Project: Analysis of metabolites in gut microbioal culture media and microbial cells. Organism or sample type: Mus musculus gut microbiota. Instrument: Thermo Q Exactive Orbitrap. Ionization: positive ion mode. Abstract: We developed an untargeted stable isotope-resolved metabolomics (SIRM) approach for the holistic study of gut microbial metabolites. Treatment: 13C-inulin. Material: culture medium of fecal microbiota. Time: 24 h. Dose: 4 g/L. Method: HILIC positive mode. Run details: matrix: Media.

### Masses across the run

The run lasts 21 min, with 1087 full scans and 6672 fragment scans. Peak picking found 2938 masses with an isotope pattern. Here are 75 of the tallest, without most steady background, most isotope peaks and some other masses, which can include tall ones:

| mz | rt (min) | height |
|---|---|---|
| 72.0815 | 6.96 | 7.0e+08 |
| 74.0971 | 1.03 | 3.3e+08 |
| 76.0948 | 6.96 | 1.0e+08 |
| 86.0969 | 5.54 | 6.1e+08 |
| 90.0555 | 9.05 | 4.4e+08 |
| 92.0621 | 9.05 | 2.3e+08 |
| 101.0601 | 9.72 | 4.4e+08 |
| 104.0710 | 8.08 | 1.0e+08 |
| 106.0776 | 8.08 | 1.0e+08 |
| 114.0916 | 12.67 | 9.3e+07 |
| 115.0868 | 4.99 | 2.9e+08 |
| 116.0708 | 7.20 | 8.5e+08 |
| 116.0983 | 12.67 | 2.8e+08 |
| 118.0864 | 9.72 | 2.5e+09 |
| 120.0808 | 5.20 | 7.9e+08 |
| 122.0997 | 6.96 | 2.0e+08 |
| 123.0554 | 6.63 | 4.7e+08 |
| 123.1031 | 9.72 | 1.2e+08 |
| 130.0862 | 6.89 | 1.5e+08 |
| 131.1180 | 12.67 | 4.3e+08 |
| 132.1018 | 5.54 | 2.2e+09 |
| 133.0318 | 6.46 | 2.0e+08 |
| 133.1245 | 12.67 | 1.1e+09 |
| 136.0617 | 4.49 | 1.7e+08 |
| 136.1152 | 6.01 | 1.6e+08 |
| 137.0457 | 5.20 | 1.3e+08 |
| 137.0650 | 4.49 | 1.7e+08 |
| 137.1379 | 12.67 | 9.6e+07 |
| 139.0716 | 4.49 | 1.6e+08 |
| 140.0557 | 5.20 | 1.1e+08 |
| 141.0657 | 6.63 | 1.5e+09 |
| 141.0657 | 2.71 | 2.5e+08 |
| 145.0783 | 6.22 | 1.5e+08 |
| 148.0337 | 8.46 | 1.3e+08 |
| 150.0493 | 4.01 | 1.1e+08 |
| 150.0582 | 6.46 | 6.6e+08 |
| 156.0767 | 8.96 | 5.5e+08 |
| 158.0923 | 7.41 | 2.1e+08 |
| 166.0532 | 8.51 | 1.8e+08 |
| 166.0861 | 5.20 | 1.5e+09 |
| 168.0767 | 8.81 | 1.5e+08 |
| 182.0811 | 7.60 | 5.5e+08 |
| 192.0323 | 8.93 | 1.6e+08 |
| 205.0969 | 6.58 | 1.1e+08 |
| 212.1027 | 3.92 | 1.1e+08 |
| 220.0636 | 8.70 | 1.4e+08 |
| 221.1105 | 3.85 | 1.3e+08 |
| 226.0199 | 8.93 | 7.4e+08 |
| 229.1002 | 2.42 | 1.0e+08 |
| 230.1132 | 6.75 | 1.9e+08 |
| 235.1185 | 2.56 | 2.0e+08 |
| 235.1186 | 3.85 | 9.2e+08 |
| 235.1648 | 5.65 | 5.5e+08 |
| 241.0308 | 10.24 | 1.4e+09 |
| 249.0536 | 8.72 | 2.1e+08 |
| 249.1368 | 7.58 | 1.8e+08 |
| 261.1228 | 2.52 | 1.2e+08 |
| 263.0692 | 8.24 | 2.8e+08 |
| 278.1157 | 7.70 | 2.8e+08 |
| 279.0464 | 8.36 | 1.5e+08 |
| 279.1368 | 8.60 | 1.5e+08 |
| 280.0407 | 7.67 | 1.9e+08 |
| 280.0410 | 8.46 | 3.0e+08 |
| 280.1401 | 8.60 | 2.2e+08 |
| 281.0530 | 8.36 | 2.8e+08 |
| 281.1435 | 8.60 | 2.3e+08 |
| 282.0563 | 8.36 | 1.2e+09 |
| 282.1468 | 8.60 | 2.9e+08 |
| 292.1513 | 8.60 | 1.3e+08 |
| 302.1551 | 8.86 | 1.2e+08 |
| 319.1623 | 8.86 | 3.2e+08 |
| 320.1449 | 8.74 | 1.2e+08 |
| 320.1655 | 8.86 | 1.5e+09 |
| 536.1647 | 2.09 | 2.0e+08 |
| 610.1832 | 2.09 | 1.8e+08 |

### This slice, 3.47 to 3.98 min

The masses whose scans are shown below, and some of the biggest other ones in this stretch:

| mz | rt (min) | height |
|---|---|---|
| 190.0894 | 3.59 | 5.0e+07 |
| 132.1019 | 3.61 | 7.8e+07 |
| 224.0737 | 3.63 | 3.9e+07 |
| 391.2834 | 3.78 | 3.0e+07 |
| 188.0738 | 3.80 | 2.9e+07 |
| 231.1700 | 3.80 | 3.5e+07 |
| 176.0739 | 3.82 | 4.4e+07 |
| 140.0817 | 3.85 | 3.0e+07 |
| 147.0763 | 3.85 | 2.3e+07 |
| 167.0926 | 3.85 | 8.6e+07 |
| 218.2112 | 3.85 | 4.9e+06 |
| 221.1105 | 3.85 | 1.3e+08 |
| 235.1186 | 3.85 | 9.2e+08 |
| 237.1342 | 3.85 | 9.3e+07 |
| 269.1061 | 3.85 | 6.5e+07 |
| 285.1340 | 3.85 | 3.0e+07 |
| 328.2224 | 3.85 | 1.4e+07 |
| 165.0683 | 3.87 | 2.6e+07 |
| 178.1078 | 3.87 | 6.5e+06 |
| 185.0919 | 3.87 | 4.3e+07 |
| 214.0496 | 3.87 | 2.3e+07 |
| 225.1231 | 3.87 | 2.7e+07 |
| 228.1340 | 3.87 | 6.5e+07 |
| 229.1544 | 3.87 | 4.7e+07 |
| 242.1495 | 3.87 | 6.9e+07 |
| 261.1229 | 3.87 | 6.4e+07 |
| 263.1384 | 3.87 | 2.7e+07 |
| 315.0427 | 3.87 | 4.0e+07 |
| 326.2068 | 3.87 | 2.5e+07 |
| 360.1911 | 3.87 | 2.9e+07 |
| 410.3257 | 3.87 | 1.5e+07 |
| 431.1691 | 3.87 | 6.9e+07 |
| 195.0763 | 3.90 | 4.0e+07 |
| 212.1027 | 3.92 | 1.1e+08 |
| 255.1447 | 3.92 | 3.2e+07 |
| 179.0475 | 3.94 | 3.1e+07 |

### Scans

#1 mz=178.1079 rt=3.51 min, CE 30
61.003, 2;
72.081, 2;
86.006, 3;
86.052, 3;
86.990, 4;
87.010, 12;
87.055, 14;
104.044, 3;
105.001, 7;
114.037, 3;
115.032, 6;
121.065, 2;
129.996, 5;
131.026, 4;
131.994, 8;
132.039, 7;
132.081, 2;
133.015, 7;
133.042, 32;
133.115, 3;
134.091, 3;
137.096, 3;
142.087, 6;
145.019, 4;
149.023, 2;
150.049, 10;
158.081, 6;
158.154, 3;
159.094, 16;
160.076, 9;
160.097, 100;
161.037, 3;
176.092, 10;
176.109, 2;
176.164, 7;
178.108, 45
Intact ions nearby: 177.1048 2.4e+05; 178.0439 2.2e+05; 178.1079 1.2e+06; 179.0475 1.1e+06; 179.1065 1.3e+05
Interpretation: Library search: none. Formula: undetermined. Losses from the precursor: H2O to 160.097. Small ions: 160.097 C7H14NO3+.

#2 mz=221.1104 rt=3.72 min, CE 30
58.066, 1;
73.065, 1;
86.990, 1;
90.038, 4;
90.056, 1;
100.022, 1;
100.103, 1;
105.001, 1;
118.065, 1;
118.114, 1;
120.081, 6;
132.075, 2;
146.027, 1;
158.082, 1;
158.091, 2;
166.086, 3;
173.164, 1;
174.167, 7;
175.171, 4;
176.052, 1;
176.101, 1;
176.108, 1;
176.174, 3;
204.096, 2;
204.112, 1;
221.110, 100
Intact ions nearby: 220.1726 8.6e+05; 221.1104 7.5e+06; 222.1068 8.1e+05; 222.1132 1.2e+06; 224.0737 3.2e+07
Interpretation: Ion formula C12H17N2S+; adduct and structure open. A better scan would help confirm this.

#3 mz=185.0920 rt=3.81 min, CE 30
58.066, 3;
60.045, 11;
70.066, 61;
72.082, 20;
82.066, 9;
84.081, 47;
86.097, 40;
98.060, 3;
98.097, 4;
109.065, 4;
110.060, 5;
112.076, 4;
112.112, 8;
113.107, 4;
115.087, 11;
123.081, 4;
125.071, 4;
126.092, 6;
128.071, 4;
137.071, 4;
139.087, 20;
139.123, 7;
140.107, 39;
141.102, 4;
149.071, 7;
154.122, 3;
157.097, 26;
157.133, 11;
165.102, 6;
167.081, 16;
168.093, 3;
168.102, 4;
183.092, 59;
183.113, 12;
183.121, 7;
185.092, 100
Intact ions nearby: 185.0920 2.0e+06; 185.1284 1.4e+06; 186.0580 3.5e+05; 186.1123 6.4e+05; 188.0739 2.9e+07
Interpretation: Ion formula C8H13N2O3+; adduct and structure open.
Annotated peaks:
  58.066 C3H8N+
  60.045 C2H6NO+
  70.066 C4H8N+
  72.082 C4H10N+
  82.066 C5H8N+
  84.081 C5H10N+
  86.097 C5H12N+ (loss of C3HNO3)
  98.060 C5H8NO+ (loss of C3H5NO2)
  98.097 C6H12N+ (loss of C2HNO3)
  109.065 C7H9O+ (loss of CH4N2O2)
  110.060 C6H8NO+ (loss of C2H5NO2)
  112.076 C6H10NO+ (loss of C2H3NO2)
  113.107 C6H13N2+ (loss of C2O3)
  115.087 C5H11N2O+ (loss of C3H2O2)
  125.071 C6H9N2O+ (loss of C2H4O2)
  126.092 C7H12NO+ (loss of CHNO2)
  128.071 C6H10NO2+ (loss of C2H3NO)
  137.071 C7H9N2O+ (loss of CH4O2)
  139.087 C7H11N2O+ (loss of CH2O2)
  141.102 C7H13N2O+ (loss of CO2)
  149.071 C8H9N2O+ (loss of 2 H2O)
  157.097 C7H13N2O2+ (loss of CO)
  167.081 C8H11N2O2+ (loss of H2O)
  185.092 precursor

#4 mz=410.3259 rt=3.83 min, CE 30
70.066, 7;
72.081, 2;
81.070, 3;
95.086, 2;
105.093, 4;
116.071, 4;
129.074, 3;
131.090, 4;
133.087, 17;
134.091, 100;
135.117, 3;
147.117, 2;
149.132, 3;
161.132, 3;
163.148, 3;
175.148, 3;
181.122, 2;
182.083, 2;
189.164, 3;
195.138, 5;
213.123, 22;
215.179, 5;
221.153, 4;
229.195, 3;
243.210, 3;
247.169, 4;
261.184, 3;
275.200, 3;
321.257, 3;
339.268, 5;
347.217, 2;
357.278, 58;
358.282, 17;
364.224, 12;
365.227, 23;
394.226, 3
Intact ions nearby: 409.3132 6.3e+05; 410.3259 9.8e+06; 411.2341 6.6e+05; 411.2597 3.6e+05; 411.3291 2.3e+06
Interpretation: Ion formula probably C24H44NO4+. Some main peaks are unassigned, so the spectrum may be mixed.

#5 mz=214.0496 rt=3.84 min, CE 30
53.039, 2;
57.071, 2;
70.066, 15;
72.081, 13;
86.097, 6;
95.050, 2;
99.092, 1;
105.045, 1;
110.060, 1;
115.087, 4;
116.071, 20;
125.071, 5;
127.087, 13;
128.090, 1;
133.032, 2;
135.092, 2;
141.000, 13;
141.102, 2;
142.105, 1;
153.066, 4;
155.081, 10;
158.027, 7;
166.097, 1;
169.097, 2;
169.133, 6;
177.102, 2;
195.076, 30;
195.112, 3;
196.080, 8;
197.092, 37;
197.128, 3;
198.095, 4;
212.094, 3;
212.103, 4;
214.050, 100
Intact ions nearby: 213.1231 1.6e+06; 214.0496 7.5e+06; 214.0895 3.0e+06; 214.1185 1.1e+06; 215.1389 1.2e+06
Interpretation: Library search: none. Formula: undetermined. Small ions: 116.071 C5H10NO2+, 95.050 C6H7O+, 72.081 C4H10N+, 70.066 C4H8N+. Often a marker: 70.066 (proline immonium); isomers are possible.

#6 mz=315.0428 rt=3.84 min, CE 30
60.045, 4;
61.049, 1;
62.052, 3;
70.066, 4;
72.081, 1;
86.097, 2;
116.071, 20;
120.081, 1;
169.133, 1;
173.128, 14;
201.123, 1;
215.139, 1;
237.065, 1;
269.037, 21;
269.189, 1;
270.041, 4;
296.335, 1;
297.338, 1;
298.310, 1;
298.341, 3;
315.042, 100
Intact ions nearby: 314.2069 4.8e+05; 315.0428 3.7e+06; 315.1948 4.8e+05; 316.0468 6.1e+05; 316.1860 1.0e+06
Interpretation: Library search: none. Formula: undetermined. Losses from the precursor: CH2O2 to 269.037. Small ions: 86.097 C5H12N+, 70.066 C4H8N+, 60.045 C2H6NO+. Often a marker: 70.066 (proline immonium); isomers are possible.

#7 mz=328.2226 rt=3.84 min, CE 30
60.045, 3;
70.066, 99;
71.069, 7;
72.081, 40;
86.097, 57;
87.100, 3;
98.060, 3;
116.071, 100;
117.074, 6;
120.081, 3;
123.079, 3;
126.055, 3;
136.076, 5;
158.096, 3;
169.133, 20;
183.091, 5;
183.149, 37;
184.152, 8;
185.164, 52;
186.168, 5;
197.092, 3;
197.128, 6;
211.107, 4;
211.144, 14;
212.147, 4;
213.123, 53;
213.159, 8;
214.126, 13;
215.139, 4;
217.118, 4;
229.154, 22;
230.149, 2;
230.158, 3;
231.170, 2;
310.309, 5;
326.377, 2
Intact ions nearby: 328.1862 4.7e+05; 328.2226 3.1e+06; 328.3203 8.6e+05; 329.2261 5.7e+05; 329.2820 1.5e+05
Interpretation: C16H30N3O4+; most likely C16H29N3O4 as [M+H]+. No structure assigned.
Chance of each structure for C16H29N3O4 [M+H]+:
  Val-Leu-Pro, CC(C)CC(NC(=O)C(N)C(C)C)C(=O)N1CCCC1C(=O)O: 10%
  Val-Ile-Pro, CCC(C)C(NC(=O)C(N)C(C)C)C(=O)N1CCCC1C(=O)O: 4%
  something else: 86%
Annotated peaks:
  70.066 C4H8N+
  72.081 C4H10N+
  86.097 C5H12N+
  116.071 C5H10NO2+
  136.076 C8H10NO+
  169.133 C9H17N2O+
  183.149 C10H19N2O+
  185.164 C10H21N2O+
  197.128 C10H17N2O2+
  211.107 C10H15N2O3+
  211.144 C11H19N2O2+
  213.123 C10H17N2O3+
  213.159 C11H21N2O2+
  217.118 C9H17N2O4+
  229.154 C11H21N2O3+ (loss of C5H9NO)

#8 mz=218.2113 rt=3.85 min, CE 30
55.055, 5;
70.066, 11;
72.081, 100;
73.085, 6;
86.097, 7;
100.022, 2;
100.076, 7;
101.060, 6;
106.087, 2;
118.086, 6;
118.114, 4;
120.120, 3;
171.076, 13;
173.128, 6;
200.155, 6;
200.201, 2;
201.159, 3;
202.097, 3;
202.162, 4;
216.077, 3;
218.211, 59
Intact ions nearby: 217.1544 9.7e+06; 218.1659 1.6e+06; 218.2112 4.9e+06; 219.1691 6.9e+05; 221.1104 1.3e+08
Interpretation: Ion formula C12H28NO2+; adduct and structure open.
Annotated peaks:
  55.055 C4H7+
  70.066 C4H8N+
  72.081 C4H10N+
  86.097 C5H12N+
  100.076 C5H10NO+
  101.060 C5H9O2+
  118.086 C5H12NO2+
  218.211 precursor

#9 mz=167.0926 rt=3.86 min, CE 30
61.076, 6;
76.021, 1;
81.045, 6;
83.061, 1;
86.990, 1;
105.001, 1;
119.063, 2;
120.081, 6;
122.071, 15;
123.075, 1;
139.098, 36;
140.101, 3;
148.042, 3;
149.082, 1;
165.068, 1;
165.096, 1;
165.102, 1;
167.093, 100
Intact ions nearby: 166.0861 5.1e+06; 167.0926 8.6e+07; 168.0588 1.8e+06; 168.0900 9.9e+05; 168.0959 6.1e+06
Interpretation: C7H11N4O+; most likely C7H10N4O as [M+H]+. No structure assigned.
Chance of each structure for C7H10N4O [M+H]+:
  4-amino-5-formamidomethyl-2-methylpyrimidine, Cc1ncc(CNC=O)c(N)n1: 30%
  something else: 70%
Annotated peaks:
  81.045 C4H5N2+ (loss of C3H6N2O)
  122.071 C6H8N3+ (loss of CH3NO)
  139.098 C6H11N4+ (loss of CO)
  167.093 precursor

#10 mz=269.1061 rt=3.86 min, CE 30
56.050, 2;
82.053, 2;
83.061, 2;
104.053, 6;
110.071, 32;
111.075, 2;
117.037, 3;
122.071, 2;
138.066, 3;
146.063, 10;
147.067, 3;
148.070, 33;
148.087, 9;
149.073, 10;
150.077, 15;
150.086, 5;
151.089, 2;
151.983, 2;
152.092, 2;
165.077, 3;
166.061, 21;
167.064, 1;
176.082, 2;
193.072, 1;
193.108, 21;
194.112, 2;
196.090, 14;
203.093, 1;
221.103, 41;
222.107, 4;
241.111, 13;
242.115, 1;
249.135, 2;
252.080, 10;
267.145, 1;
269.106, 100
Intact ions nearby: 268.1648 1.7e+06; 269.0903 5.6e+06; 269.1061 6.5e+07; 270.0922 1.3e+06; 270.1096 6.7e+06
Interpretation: C11H17N4O2S+; most likely C11H16N4O2S as [M+H]+. No structure assigned.
Annotated peaks:
  83.061 C4H7N2+
  104.053 C4H10NS+
  110.071 C5H8N3+
  117.037 C5H9OS+
  122.071 C6H8N3+
  138.066 C6H8N3O+
  146.063 C6H12NOS+
  148.087 C8H10N3+
  165.077 C7H9N4O+
  166.061 C7H8N3O2+
  176.082 C9H10N3O+ (loss of C2H7NOS)
  193.108 C9H13N4O+ (loss of C2H4OS)
  196.090 C9H14N3S+ (loss of C2H3NO2)
  221.103 C10H13N4O2+ (loss of CH4S)
  241.111 C10H17N4OS+ (loss of CO)
  252.080 C11H14N3O2S+ (loss of NH3)
  269.106 precursor

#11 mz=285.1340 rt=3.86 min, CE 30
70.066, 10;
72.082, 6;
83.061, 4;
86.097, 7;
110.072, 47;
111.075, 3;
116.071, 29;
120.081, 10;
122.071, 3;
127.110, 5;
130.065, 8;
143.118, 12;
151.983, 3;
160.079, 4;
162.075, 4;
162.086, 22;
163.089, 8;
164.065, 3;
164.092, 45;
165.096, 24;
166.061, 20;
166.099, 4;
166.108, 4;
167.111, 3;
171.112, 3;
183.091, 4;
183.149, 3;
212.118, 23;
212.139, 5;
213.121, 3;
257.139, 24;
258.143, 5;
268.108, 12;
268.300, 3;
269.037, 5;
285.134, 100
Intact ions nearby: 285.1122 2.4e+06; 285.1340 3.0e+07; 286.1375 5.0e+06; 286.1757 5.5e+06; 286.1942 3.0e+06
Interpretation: [M+H]+ of C15H16N4O2; a weak lead is CYCLO(-HIS-PHE), O=C1NC(Cc2cnc[nH]2)C(=O)NC1Cc1ccccc1 or something close to it. Likely class: Carboxylic acids and derivatives. A better scan would help confirm this.
Annotated peaks:
  70.066 C4H8N+
  72.082 C4H10N+
  83.061 C4H7N2+
  86.097 C5H12N+
  110.072 C5H8N3+
  116.071 C5H10NO2+
  120.081 C8H10N+
  122.071 C6H8N3+
  130.065 C9H8N+
  166.061 C7H8N3O2+
  183.091 C12H11N2+
  212.118 C13H14N3+ (loss of C2H3NO2)
  257.139 C14H17N4O+ (loss of CO)
  268.108 C15H14N3O2+ (loss of NH3)
  285.134 precursor

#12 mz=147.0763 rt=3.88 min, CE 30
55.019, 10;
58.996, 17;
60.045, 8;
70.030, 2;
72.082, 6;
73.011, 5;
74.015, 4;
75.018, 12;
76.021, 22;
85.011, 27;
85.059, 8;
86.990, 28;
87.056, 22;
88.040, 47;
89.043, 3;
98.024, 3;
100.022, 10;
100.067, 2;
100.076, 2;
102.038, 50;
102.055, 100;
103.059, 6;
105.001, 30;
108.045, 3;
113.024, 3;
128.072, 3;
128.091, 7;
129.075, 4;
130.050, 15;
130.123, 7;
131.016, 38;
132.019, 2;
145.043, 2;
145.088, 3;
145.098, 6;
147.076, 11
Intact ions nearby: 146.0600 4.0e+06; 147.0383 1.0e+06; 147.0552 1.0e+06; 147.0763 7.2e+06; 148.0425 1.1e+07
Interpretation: C5H11N2O3+; most likely C5H10N2O3 as [M+H]+. No structure assigned.

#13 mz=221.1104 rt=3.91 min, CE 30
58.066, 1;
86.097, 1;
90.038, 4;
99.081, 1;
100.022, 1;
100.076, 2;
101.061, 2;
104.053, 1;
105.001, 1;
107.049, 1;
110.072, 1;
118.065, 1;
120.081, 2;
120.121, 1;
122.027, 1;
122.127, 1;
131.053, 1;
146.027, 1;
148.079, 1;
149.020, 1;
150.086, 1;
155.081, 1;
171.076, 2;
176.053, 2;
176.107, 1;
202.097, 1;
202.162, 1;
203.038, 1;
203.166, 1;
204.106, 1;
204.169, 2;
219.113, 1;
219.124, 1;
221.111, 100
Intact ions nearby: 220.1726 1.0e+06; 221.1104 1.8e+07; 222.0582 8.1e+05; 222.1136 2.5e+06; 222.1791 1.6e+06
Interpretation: Tentatively Xylazine, Cc1cccc(C)c1NC1=NCCCS1 (C12H16N2S, [M+H]+).

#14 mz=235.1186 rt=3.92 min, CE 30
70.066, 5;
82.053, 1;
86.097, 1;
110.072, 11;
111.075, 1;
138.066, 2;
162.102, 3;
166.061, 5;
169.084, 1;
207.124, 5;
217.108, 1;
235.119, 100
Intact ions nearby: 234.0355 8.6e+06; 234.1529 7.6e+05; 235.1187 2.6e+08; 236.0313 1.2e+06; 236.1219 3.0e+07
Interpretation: Cyclo(his-pro), C11H14N4O2, [M+H]+, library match (level 2). SMILES O=C1NC(Cc2cnc[nH]2)C(=O)N2CCCC12.
Annotated peaks:
  70.066 C4H8N+ pyrrolinium (proline/pyrrolidine immonium)
  110.072 C5H8N3+ histidine immonium
  138.066 C6H8N3O+ (loss of C5H7NO)
  162.102 C9H12N3+ (loss of C2H3NO2)
  166.061 C7H8N3O2+ (loss of C4H7N)
  207.124 C10H15N4O+ (loss of CO)
  217.108 C11H13N4O+ (loss of H2O)
  235.119 precursor

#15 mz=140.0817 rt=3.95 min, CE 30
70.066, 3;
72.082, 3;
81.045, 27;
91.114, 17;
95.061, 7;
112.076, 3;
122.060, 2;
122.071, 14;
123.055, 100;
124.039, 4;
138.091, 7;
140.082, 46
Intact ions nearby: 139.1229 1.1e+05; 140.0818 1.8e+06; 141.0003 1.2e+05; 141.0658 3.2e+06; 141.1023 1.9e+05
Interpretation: C6H10N3O+; most likely C6H9N3O as [M+H]+. No structure assigned.
Chance of each structure for C6H9N3O [M+H]+:
  histidinal, NC(C=O)Cc1c[nH]cn1: 6%
  4-Amino-5-hydroxymethyl-2-methylpyrimidine, Cc1ncc(CO)c(=N)[nH]1: 4%
  something else: 90%
Annotated peaks:
  81.045 C4H5N2+ (loss of C2H5NO)
  95.061 C5H7N2+ (loss of CH3NO)
  122.071 C6H8N3+ (loss of H2O)
  123.055 C6H7N2O+ (loss of NH3)
  140.082 precursor

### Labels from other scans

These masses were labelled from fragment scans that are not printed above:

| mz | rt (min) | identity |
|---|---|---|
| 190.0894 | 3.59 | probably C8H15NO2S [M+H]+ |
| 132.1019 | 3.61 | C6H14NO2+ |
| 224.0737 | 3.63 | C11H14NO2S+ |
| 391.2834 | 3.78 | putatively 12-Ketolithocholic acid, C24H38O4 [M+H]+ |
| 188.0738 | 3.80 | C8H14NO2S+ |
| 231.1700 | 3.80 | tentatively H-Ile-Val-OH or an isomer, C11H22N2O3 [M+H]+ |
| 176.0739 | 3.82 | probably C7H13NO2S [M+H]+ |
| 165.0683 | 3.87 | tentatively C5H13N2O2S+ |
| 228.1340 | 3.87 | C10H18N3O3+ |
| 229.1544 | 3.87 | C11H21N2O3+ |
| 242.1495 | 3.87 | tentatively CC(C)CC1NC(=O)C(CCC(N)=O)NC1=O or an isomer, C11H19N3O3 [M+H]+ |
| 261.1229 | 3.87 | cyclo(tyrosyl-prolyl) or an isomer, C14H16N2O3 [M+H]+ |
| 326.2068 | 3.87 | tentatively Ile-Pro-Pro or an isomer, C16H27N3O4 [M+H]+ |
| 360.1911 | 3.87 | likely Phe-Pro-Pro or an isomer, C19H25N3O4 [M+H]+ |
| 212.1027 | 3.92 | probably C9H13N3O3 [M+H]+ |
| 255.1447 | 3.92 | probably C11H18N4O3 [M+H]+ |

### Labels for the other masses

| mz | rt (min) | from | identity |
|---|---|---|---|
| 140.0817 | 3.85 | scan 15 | probably C6H9N3O [M+H]+ |
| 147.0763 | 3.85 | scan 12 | probably C5H10N2O3 [M+H]+ |
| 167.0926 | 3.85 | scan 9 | probably C7H10N4O [M+H]+ |
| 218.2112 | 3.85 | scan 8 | C12H28NO2+ |
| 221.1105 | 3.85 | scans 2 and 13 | tentatively Xylazine, C12H16N2S [M+H]+ |
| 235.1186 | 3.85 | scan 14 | putatively Cyclo(his-pro), C11H14N4O2 [M+H]+ |
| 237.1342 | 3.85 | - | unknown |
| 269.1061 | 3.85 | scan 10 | probably C11H16N4O2S [M+H]+ |
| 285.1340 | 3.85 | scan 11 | tentatively CYCLO(-HIS-PHE) or an isomer, C15H16N4O2 [M+H]+ |
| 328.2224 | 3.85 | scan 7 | probably C16H29N3O4 [M+H]+ |
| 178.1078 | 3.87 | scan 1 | unknown |
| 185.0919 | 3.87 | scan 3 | C8H13N2O3+ |
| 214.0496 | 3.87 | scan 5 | unknown |
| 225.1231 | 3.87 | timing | probably [M+H-NH3]+ of the molecule that gives 242.1495 (tentatively CC(C)CC1NC(=O)C(CCC(N)=O)NC1=O or an isomer) |
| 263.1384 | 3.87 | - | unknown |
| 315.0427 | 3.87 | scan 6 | unknown |
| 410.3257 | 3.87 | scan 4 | tentatively C24H44NO4+ (the spectrum may be mixed) |
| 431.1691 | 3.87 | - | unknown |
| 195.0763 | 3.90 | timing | probably [M+H-NH3]+ of the molecule that gives 212.1027 (C9H13N3O3) |
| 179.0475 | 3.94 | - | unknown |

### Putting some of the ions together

- At 3.87 min, 2 masses probably come from one molecule, tentatively CC(C)CC1NC(=O)C(CCC(N)=O)NC1=O or an isomer (C11H19N3O3): 242.1495 [M+H]+ and 225.1231 [M+H-NH3]+.
- At 3.92 min, 2 masses probably come from one molecule, C9H13N3O3: 212.1027 [M+H]+ and 195.0763 [M+H-NH3]+.